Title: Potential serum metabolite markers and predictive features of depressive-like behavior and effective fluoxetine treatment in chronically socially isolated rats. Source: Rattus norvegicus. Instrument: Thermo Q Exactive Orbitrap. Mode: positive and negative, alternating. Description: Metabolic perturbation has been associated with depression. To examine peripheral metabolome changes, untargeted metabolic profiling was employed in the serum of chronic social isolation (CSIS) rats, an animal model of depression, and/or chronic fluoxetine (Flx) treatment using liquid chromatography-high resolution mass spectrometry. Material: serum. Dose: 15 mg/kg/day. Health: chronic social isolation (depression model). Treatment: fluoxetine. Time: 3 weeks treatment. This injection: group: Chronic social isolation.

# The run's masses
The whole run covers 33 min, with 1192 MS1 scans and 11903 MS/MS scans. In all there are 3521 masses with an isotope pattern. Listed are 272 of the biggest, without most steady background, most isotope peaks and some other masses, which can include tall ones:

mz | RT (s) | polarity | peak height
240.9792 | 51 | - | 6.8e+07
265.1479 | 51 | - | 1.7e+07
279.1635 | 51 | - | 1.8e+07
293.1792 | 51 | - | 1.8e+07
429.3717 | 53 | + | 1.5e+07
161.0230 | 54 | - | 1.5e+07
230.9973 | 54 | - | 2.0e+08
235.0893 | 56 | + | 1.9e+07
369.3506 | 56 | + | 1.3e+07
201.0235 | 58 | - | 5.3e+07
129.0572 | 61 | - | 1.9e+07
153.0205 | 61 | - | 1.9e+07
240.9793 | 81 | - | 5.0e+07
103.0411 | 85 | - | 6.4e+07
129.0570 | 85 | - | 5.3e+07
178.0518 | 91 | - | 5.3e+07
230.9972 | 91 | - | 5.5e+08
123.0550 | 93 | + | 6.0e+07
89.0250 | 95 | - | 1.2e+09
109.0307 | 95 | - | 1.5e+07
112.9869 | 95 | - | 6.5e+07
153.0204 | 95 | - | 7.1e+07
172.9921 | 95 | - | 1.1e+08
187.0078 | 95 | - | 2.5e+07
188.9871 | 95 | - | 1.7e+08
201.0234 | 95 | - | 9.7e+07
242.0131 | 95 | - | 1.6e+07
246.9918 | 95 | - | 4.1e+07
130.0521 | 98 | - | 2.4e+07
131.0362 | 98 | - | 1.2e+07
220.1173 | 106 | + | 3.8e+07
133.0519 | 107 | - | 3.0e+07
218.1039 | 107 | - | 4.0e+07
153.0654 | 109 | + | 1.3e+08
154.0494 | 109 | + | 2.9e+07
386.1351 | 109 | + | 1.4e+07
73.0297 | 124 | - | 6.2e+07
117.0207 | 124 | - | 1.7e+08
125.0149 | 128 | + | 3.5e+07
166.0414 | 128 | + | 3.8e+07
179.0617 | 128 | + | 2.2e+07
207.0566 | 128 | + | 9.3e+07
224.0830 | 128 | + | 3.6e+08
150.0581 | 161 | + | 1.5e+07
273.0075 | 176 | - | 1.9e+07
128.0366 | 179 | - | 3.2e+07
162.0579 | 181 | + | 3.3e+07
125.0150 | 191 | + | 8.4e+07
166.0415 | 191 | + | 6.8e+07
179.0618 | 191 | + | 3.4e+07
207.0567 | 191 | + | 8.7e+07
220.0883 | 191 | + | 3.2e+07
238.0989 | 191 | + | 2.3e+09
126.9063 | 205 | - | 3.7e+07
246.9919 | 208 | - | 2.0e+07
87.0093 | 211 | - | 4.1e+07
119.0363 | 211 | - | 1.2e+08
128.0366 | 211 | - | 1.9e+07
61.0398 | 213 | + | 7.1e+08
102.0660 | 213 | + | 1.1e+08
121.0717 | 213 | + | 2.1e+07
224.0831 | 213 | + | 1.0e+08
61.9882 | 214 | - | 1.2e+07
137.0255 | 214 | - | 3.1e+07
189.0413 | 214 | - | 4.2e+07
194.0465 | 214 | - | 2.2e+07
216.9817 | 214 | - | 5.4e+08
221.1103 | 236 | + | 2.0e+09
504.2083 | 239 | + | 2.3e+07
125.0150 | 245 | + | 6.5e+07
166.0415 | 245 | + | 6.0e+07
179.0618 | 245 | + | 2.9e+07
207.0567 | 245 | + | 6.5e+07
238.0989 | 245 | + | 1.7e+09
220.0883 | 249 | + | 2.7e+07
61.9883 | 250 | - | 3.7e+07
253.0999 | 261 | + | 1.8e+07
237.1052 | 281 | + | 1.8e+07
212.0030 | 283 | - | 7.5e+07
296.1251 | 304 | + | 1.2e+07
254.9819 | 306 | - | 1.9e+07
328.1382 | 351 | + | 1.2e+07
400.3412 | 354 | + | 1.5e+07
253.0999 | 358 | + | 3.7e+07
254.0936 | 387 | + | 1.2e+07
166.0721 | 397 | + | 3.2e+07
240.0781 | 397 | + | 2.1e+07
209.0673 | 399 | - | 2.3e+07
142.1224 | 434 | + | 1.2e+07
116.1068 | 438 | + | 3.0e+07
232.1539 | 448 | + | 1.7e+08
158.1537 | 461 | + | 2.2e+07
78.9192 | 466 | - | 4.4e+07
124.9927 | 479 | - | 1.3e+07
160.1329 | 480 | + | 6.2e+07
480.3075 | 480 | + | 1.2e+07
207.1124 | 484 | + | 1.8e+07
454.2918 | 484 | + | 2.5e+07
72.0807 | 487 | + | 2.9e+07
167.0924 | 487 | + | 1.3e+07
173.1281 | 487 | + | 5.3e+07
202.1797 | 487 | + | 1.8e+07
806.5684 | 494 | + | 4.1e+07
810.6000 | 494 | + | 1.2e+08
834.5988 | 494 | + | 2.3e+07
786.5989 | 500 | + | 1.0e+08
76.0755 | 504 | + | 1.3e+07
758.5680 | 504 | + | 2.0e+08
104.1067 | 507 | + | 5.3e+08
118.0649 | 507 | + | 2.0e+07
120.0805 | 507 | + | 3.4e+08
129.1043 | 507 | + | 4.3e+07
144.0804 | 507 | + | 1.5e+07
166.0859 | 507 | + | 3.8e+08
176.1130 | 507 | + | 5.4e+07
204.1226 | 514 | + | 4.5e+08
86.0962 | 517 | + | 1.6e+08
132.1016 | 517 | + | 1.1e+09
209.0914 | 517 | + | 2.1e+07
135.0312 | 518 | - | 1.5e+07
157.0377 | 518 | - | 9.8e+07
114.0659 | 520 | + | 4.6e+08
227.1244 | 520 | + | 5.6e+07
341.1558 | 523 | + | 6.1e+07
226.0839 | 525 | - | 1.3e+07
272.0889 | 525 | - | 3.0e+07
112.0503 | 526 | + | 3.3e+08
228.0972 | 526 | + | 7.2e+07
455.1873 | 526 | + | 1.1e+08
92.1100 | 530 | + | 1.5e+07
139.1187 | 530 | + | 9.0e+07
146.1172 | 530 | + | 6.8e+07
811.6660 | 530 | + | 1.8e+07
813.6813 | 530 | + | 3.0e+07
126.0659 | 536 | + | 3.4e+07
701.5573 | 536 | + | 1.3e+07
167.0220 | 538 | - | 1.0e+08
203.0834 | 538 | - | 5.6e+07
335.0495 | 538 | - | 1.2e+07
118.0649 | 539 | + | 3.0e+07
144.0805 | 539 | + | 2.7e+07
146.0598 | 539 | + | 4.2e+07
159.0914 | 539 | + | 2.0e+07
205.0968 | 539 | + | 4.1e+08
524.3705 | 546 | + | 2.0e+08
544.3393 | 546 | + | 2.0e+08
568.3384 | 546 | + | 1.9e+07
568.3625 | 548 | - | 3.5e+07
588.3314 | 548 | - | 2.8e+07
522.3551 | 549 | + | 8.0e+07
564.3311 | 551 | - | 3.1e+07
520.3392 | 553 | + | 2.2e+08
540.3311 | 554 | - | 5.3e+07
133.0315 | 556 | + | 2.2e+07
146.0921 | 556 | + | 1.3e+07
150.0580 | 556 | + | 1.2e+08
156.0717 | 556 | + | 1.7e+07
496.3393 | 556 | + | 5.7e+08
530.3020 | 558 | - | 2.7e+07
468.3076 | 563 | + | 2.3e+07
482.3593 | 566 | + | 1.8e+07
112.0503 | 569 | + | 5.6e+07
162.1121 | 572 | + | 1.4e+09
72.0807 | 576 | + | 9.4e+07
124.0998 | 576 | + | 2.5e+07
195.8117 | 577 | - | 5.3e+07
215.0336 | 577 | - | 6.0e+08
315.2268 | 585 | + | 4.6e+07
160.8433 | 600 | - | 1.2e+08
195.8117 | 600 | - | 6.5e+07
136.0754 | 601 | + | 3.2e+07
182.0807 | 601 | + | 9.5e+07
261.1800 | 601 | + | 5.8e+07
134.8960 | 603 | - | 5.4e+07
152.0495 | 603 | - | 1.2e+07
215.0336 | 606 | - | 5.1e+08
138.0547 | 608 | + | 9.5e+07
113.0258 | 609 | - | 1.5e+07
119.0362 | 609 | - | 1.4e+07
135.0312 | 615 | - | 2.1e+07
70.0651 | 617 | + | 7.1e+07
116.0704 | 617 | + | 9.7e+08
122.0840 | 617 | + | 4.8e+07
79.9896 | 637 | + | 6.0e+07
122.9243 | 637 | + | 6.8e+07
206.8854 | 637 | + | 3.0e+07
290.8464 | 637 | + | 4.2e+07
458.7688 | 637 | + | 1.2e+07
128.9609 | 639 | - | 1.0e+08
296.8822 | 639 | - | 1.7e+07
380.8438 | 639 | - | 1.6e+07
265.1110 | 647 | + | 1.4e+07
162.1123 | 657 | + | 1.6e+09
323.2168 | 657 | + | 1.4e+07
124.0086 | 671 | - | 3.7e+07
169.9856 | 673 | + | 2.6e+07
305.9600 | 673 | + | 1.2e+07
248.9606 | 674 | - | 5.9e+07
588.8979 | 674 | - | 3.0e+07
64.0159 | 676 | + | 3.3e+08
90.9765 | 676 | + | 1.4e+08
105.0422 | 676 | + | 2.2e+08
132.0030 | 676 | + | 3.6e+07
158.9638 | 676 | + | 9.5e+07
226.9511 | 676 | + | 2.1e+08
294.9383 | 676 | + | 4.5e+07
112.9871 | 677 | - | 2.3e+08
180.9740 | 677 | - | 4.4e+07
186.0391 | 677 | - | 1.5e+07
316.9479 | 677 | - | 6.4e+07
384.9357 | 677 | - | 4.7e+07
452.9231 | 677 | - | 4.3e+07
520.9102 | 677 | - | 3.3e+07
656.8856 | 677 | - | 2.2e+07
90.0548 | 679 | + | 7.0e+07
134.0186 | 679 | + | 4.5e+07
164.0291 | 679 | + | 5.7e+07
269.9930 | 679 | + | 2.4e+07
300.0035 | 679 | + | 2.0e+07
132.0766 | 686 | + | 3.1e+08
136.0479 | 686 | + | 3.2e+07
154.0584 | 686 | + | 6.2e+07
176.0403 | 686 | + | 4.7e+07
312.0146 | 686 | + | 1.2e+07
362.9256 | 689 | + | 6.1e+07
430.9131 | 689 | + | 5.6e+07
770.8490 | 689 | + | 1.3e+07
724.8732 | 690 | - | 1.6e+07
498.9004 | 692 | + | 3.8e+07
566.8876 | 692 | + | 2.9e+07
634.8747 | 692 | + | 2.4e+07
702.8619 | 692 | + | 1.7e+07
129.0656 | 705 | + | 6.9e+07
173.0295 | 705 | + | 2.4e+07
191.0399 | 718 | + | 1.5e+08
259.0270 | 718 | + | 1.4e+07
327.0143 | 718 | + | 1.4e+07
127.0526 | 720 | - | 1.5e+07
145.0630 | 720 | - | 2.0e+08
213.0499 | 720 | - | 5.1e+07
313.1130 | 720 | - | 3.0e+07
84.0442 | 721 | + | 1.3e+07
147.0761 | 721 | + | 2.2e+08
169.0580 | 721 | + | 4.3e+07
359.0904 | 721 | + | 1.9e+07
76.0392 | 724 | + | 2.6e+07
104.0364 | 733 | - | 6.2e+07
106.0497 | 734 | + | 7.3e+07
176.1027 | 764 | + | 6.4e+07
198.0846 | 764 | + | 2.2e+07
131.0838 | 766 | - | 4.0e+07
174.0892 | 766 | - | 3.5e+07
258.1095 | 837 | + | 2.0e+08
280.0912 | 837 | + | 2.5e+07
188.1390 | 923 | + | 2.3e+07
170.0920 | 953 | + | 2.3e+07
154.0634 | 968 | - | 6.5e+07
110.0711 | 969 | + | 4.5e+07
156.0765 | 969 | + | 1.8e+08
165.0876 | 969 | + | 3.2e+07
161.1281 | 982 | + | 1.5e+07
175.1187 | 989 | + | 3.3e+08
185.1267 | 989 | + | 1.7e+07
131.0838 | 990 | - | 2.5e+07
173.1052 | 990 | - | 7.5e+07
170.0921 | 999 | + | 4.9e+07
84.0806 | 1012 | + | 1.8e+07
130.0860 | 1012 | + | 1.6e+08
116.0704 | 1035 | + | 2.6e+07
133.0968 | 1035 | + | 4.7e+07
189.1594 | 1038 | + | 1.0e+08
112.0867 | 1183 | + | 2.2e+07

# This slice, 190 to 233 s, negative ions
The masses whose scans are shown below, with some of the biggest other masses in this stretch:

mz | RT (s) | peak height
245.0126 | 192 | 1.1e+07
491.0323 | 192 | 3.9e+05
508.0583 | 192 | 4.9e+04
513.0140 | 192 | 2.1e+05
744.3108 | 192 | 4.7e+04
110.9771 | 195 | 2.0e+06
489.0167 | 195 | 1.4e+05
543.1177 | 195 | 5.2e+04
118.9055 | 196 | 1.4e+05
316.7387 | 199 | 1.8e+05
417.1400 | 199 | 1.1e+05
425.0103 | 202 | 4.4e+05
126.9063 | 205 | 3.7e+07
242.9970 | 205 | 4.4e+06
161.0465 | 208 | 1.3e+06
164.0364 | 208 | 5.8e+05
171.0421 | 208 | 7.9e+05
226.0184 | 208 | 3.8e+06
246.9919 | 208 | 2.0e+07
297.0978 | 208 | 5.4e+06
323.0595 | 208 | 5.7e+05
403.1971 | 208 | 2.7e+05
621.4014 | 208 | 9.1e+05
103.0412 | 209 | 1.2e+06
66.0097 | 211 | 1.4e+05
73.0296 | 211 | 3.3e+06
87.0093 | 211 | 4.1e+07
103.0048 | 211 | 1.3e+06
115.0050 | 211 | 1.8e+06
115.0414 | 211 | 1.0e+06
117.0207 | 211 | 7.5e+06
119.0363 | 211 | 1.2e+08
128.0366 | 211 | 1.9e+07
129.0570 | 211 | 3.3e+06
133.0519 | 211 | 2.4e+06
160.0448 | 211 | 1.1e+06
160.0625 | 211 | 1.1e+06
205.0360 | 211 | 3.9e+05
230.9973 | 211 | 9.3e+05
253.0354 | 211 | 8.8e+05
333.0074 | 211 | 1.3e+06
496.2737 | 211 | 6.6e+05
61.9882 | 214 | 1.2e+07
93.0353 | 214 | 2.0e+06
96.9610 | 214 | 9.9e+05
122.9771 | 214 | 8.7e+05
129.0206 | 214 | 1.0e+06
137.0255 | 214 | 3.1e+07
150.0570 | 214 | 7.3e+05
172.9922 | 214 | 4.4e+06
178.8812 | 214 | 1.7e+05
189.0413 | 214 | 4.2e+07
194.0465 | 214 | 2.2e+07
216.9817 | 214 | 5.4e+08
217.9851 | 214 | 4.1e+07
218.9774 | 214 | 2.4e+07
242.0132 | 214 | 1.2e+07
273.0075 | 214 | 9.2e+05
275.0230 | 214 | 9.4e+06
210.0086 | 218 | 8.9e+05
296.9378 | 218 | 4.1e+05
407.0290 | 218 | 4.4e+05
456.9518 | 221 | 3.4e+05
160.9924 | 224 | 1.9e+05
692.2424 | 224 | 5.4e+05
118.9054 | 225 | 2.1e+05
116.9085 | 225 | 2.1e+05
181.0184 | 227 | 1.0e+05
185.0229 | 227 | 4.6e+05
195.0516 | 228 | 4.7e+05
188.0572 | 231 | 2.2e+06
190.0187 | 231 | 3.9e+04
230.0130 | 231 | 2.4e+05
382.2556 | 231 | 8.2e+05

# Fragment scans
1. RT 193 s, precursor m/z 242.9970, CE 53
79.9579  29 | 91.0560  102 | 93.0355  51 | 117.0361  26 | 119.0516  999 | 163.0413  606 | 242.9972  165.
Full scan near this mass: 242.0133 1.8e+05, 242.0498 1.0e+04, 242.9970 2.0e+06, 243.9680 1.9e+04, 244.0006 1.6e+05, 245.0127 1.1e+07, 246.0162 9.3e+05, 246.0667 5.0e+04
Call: Ion C9H7O6S-, likely [M-H]- of C9H8O6S; structure open.

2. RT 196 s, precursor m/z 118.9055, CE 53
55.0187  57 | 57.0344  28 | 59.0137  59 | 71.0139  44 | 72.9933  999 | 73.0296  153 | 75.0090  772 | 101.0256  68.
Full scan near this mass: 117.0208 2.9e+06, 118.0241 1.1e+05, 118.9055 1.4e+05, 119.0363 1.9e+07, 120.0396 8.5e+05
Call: Formula: undetermined. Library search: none. The spectrum may be mixed.

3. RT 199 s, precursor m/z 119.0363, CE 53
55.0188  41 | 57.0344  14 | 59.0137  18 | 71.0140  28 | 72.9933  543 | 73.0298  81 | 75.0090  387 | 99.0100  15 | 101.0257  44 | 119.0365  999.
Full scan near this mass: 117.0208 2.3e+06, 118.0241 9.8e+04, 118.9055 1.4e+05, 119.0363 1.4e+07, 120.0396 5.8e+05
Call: Formula: undetermined. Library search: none.

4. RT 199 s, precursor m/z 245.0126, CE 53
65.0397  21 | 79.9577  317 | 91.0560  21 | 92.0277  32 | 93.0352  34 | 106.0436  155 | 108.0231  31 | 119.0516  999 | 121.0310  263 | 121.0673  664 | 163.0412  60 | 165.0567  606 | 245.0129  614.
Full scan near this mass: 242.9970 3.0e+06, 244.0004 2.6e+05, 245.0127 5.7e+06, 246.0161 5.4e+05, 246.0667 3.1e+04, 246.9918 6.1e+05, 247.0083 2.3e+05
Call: Tentative composition C9H9O6S-. A better scan would help confirm this.

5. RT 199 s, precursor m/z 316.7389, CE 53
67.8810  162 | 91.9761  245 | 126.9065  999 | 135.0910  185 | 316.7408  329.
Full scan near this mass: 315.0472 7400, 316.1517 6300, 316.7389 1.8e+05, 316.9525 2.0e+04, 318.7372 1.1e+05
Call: Reads as inorganic or metal-containing ion. Estimated probability 0.65.

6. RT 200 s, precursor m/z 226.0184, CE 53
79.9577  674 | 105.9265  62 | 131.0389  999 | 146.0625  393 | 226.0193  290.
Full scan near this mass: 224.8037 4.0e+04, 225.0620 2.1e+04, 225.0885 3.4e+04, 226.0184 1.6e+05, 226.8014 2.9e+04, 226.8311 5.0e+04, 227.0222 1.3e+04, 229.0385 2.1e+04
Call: Likely calcium adduct ion: CaC11H8NO2-. Estimated probability 0.77.

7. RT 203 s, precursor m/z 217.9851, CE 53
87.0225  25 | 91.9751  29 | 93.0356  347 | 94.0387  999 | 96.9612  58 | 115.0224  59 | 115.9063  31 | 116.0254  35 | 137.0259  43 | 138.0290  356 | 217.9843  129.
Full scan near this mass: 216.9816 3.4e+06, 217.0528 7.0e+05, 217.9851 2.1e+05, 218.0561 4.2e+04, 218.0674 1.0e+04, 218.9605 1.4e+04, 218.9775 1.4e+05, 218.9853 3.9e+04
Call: Tentative composition C7H5O6S-. What was isolated is the M+1 isotope of that ion.

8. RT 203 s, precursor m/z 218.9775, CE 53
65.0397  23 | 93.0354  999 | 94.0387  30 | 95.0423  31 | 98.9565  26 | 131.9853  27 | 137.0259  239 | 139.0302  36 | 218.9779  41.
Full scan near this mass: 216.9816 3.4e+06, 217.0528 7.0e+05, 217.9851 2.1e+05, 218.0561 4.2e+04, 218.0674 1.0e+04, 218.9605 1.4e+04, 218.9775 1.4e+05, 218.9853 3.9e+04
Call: Tentative composition C7H5O6S-. What was isolated is the M+2 isotope of that ion. Estimated probability 0.78.

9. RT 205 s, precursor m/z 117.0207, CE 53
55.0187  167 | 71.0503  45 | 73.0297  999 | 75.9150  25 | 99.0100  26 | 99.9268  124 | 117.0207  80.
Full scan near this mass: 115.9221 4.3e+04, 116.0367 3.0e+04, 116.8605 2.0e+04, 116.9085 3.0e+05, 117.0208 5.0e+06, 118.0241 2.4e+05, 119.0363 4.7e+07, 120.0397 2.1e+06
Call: Formula: undetermined. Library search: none.

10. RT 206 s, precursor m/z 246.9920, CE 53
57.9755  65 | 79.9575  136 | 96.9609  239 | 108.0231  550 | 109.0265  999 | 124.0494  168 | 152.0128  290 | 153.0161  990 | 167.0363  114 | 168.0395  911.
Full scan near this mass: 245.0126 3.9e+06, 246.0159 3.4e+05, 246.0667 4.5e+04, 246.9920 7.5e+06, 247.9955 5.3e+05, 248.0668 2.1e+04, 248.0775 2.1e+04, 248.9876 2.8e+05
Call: Ion C8H7O7S-, likely [M-H]- of C8H8O7S; structure open. Some main peaks are unassigned, so the spectrum may be mixed.

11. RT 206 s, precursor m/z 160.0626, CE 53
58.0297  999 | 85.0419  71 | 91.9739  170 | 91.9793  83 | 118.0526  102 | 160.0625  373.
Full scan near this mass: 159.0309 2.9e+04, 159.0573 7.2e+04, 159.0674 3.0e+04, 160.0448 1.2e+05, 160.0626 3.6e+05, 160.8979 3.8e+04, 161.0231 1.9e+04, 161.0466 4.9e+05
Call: Tentative composition C7H6N5-. Estimated probability 0.52.
Ranked candidates for C7H7N5 [M-H]-:
  1-phenyl-2H-tetrazol-5-imine, N=c1nn[nH]n1-c1ccccc1 (26%)
  other (74%)

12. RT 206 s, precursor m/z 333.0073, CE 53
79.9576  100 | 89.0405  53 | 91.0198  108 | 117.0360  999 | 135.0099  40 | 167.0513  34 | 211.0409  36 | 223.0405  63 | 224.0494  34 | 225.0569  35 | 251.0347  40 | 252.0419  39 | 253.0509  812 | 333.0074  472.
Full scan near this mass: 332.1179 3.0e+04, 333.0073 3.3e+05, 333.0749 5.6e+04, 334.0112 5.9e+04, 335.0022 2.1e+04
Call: Ion C15H9O7S-, likely [M-H]- of C15H10O7S; structure open.

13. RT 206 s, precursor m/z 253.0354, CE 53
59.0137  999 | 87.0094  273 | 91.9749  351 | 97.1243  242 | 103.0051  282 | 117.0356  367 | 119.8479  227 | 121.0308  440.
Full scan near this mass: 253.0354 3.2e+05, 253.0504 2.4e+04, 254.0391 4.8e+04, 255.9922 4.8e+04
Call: [M-H]- of C11H10O7; best candidate, uncertain: Benzoyl meso-tartaric acid, O=C(OC(C(=O)O)C(O)C(=O)O)c1ccccc1. Estimated probability 0.61. Class: Benzene and substituted derivatives.
Ranked candidates for C11H10O7 [M-H]-:
  Benzoyl meso-tartaric acid, O=C(OC(C(=O)O)C(O)C(=O)O)c1ccccc1 (61%)
  4-benzoyloxy-2,3-dihydroxy-4-oxobutanoic acid, O=C(OC(=O)C(O)C(O)C(=O)O)c1ccccc1 (8%)
  other (31%)
Peak assignments:
  59.0137 C2H3O2-
  87.0094 C3H3O3-
  117.0356 C8H5O-
  121.0308 C7H5O2-

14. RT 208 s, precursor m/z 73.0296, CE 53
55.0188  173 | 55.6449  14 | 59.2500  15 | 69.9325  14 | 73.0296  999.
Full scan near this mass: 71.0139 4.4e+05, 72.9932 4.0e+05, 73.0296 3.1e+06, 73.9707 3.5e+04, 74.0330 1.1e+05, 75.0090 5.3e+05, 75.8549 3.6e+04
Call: Ion C3H5O2-, likely [M-H]- of C3H6O2; structure open. A better scan would help confirm this. Estimated probability 0.71.
Ranked candidates for C3H6O2 [M-H]-:
  propionate, CCC(=O)O (33%)
  Hydroxyacetone, CC(=O)CO (9%)
  Lactaldehyde, CC(O)C=O (6%)
  other (52%)
Peak assignments:
  55.0188 C3H3O- (H2O lost)
  73.0296 C3H5O2- precursor

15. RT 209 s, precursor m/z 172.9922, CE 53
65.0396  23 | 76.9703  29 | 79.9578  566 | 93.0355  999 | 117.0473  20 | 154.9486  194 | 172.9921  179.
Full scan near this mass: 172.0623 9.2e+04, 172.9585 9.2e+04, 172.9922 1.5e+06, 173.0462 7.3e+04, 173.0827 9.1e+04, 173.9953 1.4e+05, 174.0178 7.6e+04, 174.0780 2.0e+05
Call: Ion C6H5O4S-, likely [M-H]- of C6H6O4S; structure open. Estimated probability 0.85.
Ranked candidates for C6H6O4S [M-H]-:
  O-phenolsulfonic acid, O=S(=O)(O)c1ccccc1O (20%)
  Phenylsulfate, O=S(=O)(O)Oc1ccccc1 (18%)
  Phenolsulfonic acid, O=S(=O)(O)c1ccc(O)cc1 (9%)
  m-Phenolsulfonic acid, O=S(=O)(O)c1cccc(O)c1 (9%)
  4-oxocyclohexa-1,5-diene-1-sulfonic acid, O=C1C=CC(S(=O)(=O)O)=CC1 (8%)
  other (36%)
Peak assignments:
  93.0355 C6H5O- (SO3 lost)
  172.9921 C6H5O4S- precursor

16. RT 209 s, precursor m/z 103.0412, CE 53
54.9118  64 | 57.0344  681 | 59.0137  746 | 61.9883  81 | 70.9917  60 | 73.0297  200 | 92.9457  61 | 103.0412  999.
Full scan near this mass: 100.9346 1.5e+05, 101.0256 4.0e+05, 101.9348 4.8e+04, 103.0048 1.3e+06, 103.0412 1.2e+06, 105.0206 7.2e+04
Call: Formula: undetermined. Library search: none. The spectrum may be mixed.

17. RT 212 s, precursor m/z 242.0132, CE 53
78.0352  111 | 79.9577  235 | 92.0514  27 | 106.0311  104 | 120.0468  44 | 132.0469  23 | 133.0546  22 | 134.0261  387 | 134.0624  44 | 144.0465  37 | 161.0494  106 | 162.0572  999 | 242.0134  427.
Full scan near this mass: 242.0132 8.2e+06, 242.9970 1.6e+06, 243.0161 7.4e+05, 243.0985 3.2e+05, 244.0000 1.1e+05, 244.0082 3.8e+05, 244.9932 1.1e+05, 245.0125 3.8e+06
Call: Ion C9H8NO5S-, likely [M-H]- of C9H9NO5S; structure open. Estimated probability 0.82. Class: Organic sulfuric acids and derivatives.
Ranked candidates for C9H9NO5S [M-H]-:
  C=CC(=O)Nc1ccc(OS(=O)(=O)O)cc1 (in silico) (15%)
  O=C1CCc2cc(OS(=O)(=O)O)ccc2N1 (in silico) (5%)
  other (80%)
Peak assignments:
  78.0352 C5H4N-
  106.0311 C6H4NO-
  120.0468 C7H6NO-
  134.0261 C7H4NO2-
  134.0624 C8H8NO-
  161.0494 C9H7NO2-•
  162.0572 C9H8NO2- (SO3 lost)
  242.0134 C9H8NO5S- precursor

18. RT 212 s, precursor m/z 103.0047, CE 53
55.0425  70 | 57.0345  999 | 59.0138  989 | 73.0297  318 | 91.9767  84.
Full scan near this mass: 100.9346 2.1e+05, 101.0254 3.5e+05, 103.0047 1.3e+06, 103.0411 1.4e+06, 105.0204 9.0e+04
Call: Formula: undetermined. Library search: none. The spectrum may be mixed.

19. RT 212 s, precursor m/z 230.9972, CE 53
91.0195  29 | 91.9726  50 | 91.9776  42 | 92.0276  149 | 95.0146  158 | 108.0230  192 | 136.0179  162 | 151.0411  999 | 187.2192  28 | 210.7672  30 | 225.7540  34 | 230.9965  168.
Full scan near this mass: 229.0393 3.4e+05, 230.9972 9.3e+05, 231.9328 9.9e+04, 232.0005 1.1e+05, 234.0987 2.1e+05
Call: Tentative composition C8H7O6S-. Estimated probability 0.89.
Ranked candidates for C8H8O6S [M-H]-:
  methyl-4-hydroxybenzoate O-sulfate, COC(=O)c1ccc(OS(=O)(=O)O)cc1 (22%)
  Vanillin-4-sulfate, COc1cc(C=O)ccc1OS(=O)(=O)O (4%)
  other (74%)
Peak assignments:
  92.0276 C6H4O-•
  95.0146 C5H3O2-
  108.0230 C6H4O2-•
  136.0179 C7H4O3-•
  151.0411 C8H7O3- (SO3 lost)
  230.9965 C8H7O6S- precursor

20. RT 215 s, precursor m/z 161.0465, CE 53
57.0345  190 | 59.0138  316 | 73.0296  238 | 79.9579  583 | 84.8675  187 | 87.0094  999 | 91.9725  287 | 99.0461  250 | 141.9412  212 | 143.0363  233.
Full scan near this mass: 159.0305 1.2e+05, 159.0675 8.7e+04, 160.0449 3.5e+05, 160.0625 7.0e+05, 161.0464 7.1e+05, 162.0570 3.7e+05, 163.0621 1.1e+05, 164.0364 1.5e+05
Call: Precursor loses H2O to 143.0363. Formula: undetermined. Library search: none.

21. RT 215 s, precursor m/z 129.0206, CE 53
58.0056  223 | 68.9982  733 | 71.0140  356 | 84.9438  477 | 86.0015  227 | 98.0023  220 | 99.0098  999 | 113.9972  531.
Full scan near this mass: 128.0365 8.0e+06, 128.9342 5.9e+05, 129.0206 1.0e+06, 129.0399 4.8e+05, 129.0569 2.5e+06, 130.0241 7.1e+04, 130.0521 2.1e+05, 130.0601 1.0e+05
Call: Precursor loses CH2O to 99.0098. Formula: undetermined. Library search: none. The spectrum may be mixed.

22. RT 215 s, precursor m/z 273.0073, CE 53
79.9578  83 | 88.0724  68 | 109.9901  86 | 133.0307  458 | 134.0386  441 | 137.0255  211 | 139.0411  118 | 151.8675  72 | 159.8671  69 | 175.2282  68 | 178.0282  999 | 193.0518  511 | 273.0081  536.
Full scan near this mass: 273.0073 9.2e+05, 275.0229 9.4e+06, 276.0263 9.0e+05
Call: [M-H]- of C10H10O7S; best candidate, uncertain: ferulic acid 4-sulfate, COc1cc(C=CC(=O)O)ccc1OS(=O)(=O)O. Estimated probability 0.54. Class: Cinnamic acids and derivatives.
Ranked candidates for C10H10O7S [M-H]-:
  ferulic acid 4-sulfate, COc1cc(C=CC(=O)O)ccc1OS(=O)(=O)O (54%)
  Isoferulic acid 3-sulfate, COc1ccc(C=CC(=O)O)cc1OS(=O)(=O)O (9%)
  other (37%)
Peak assignments:
  133.0307 C8H5O2-
  134.0386 C8H6O2-•
  137.0255 C7H5O3-
  139.0411 C7H7O3-
  178.0282 C9H6O4-•
  193.0518 C10H9O4- (SO3 lost)
  273.0081 C10H9O7S- precursor

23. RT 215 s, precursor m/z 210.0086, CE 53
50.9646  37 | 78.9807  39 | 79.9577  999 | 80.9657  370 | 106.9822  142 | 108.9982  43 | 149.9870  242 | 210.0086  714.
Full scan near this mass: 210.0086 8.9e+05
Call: Reads as inorganic or metal-containing ion. Estimated probability 0.80.

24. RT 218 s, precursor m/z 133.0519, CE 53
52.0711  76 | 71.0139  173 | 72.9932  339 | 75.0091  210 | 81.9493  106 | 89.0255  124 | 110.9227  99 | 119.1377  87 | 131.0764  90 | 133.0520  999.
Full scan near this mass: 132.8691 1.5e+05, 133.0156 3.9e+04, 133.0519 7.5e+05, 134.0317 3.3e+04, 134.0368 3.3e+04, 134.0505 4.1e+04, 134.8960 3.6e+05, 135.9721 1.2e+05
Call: Formula: undetermined. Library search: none.

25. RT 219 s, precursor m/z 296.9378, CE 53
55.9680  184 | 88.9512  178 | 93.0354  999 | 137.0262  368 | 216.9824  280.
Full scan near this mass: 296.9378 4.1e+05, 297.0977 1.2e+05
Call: Tentative composition C7H5O9S2-. Estimated probability 0.88.
Ranked candidates for C7H6O9S2 [M-H]-:
  (3-formyl-5-sulfooxyphenyl) hydrogen sulfate, O=Cc1cc(OS(=O)(=O)O)cc(OS(=O)(=O)O)c1 (11%)
  Cc1c2cc(O)c(OS(=O)(=O)O)c1OS(=O)(=O)O2 (in silico) (9%)
  other (80%)
Peak assignments:
  93.0354 C6H5O-
  216.9824 C7H5O6S- (SO3 lost)

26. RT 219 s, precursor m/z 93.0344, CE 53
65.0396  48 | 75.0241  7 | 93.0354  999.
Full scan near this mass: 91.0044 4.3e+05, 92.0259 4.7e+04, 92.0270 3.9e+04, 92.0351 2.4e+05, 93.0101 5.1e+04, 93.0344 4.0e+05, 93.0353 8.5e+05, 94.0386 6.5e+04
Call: Comes out with scan 15, whose fragments include this mass, so it may be a piece formed before the scan. Without that clue: Likely Phenol, Oc1ccccc1 (C6H6O, [M-H]-). Estimated probability 0.77. Class: Phenols.
Ranked candidates for C6H6O [M-H]-:
  Phenol, Oc1ccccc1 (77%)
  3-methylidenecyclopenta-1,4-dien-1-ol, C=C1C=CC(O)=C1 (3%)
  other (20%)
Peak assignments:
  65.0396 C5H5- (CO lost)
  93.0354 C6H5O- precursor

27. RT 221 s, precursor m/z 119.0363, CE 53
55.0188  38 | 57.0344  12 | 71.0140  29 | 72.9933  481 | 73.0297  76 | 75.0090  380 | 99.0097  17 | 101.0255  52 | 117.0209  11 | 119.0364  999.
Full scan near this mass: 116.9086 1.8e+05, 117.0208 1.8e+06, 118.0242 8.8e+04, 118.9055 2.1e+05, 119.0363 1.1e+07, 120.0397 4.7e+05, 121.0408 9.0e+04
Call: Precursor loses H2O to 101.0255. Formula: undetermined. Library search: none.

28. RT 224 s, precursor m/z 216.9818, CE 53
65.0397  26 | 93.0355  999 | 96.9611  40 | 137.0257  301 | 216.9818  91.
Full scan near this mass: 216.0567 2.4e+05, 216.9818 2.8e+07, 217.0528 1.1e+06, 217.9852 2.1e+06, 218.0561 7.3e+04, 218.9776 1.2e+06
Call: Tentative composition C7H5O6S-. Estimated probability 0.80. Class: Organic sulfuric acids and derivatives.
Ranked candidates for C7H6O6S [M-H]-:
  4-Hydroxybenzoic acid sulfate, O=C(O)c1ccc(OS(=O)(=O)O)cc1 (11%)
  3-Hydroxybenzoic acid sulfate, O=C(O)c1cccc(OS(=O)(=O)O)c1 (10%)
  other (79%)
Peak assignments:
  93.0355 C6H5O-
  96.9611 HO4S-
  137.0257 C7H5O3- (SO3 lost)
  216.9818 C7H5O6S- precursor

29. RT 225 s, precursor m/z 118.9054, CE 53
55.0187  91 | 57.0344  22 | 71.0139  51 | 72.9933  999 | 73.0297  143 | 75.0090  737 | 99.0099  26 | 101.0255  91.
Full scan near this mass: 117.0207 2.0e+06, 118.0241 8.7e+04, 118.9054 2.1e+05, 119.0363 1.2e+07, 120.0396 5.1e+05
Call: Formula: undetermined. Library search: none. The spectrum may be mixed.

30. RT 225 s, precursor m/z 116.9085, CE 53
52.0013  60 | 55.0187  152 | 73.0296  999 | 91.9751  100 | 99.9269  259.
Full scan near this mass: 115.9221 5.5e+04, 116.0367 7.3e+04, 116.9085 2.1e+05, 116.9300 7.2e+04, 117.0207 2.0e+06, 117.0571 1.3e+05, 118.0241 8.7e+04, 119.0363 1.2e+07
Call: Formula: undetermined. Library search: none. The spectrum may be mixed.

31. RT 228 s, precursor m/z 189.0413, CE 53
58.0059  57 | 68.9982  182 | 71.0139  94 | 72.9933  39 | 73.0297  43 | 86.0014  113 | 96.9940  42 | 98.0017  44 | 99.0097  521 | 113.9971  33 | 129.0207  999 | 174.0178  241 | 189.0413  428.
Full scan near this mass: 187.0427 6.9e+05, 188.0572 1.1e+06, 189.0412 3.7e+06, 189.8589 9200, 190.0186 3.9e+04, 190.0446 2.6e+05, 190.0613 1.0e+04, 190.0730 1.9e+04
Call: Composition C7H9O6-; not identified further. Estimated probability 0.91.
Peak assignments:
  68.9982 C3HO2-
  71.0139 C3H3O2-
  73.0297 C3H5O2-
  96.9940 C4HO3- (C3H8O3 lost)
  99.0097 C4H3O3- (C3H6O3 lost)
  174.0178 C6H6O6-•
  189.0413 C7H9O6- precursor

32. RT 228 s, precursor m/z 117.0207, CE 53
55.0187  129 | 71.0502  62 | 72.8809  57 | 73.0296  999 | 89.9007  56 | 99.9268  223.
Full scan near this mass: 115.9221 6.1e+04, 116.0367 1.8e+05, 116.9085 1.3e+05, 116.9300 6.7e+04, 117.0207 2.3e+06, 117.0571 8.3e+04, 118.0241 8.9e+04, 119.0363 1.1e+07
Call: Formula: undetermined. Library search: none.

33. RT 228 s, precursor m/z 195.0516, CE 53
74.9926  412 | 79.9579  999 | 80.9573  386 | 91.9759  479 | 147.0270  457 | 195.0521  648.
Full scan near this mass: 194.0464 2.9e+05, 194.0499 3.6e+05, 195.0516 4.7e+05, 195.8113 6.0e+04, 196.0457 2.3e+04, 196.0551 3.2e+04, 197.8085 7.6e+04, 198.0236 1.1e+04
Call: Tentative composition C6H12NO4S-. What was isolated is the M+1 isotope of that ion.

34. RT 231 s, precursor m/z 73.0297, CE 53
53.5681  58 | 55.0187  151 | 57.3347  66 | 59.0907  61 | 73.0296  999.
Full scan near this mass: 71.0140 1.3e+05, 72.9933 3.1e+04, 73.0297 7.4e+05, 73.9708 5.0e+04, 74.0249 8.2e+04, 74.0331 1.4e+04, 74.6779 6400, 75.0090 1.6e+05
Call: Tentative composition C3H5O2-. A better scan would help confirm this.

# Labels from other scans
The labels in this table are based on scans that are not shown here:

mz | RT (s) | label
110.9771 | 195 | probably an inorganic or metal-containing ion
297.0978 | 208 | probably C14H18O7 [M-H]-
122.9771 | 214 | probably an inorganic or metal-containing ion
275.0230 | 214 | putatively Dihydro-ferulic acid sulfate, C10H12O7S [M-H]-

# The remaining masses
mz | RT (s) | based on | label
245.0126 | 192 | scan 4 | tentatively C9H9O6S-, which with 491.0323 and 513.0140 fits [M-H]- of C9H10O6S
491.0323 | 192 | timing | probably [2M-H]- of the molecule that gives 245.0126 (tentatively C9H10O6S)
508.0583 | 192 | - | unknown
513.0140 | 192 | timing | probably [2M+Na-2H]- of the molecule that gives 245.0126 (tentatively C9H10O6S)
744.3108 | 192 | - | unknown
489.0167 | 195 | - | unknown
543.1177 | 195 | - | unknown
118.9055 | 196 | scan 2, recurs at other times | unknown (perhaps background, or a peak's tail)
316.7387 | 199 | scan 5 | probably an inorganic or metal-containing ion
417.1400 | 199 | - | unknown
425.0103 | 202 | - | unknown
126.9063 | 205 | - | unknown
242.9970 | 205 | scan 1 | probably C9H8O6S [M-H]-
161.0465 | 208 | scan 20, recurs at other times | unknown (perhaps background, or a peak's tail)
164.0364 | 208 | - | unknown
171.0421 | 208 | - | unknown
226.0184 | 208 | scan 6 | probably a calcium adduct ion
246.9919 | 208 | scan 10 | probably C8H8O7S [M-H]- (the spectrum may be mixed)
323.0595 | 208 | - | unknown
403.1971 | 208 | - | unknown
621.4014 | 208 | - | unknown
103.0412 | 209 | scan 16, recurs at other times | unknown (perhaps background, or a peak's tail)
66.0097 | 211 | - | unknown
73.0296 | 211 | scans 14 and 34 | probably C3H6O2 [M-H]-
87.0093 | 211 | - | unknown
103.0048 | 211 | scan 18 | unknown
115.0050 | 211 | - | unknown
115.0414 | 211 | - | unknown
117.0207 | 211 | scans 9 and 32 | unknown
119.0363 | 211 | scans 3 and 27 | unknown
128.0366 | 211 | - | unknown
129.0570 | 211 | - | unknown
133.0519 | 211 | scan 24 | unknown
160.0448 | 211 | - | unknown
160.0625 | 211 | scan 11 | tentatively C7H6N5-
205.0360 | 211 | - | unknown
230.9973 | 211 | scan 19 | tentatively C8H7O6S-
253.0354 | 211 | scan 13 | tentatively Benzoyl meso-tartaric acid, C11H10O7 [M-H]-
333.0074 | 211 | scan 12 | probably C15H10O7S [M-H]-
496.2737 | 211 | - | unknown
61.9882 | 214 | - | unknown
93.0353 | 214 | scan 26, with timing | likely Phenol, C6H6O [M-H]-, though it may just be an in-source fragment of the molecule that gives 216.9817 (tentatively C7H5O6S-)
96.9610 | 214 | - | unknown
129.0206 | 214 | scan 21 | unknown
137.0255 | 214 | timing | probably an in-source fragment of the molecule that gives 216.9817 (tentatively C7H5O6S-)
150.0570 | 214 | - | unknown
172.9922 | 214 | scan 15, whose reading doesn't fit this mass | unknown
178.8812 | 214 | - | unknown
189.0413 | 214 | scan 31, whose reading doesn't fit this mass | unknown
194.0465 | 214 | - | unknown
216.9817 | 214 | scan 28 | tentatively C7H5O6S-
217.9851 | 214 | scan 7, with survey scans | probably an isotope peak of 216.9817
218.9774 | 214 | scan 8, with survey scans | probably an isotope peak of 216.9817
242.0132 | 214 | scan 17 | probably C9H9NO5S [M-H]-
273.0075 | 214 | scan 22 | tentatively ferulic acid 4-sulfate, C10H10O7S [M-H]-
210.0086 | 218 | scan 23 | probably an inorganic or metal-containing ion
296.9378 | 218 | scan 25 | tentatively C7H5O9S2-
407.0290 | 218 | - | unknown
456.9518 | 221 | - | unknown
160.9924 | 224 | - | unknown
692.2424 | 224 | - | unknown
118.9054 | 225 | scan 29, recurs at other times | unknown (perhaps background, or a peak's tail)
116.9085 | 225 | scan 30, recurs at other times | unknown (perhaps background, or a peak's tail)
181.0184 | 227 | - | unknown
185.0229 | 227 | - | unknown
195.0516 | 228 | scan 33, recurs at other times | perhaps an isotope peak of C6H12NO4S- (perhaps background, or a peak's tail)
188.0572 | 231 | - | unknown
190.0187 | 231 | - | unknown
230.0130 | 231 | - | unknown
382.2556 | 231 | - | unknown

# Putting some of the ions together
- At 192 s, 3 masses probably come from one molecule, C9H10O6S: 245.0126 [M-H]-, 491.0323 [2M-H]- and 513.0140 [2M+Na-2H]-.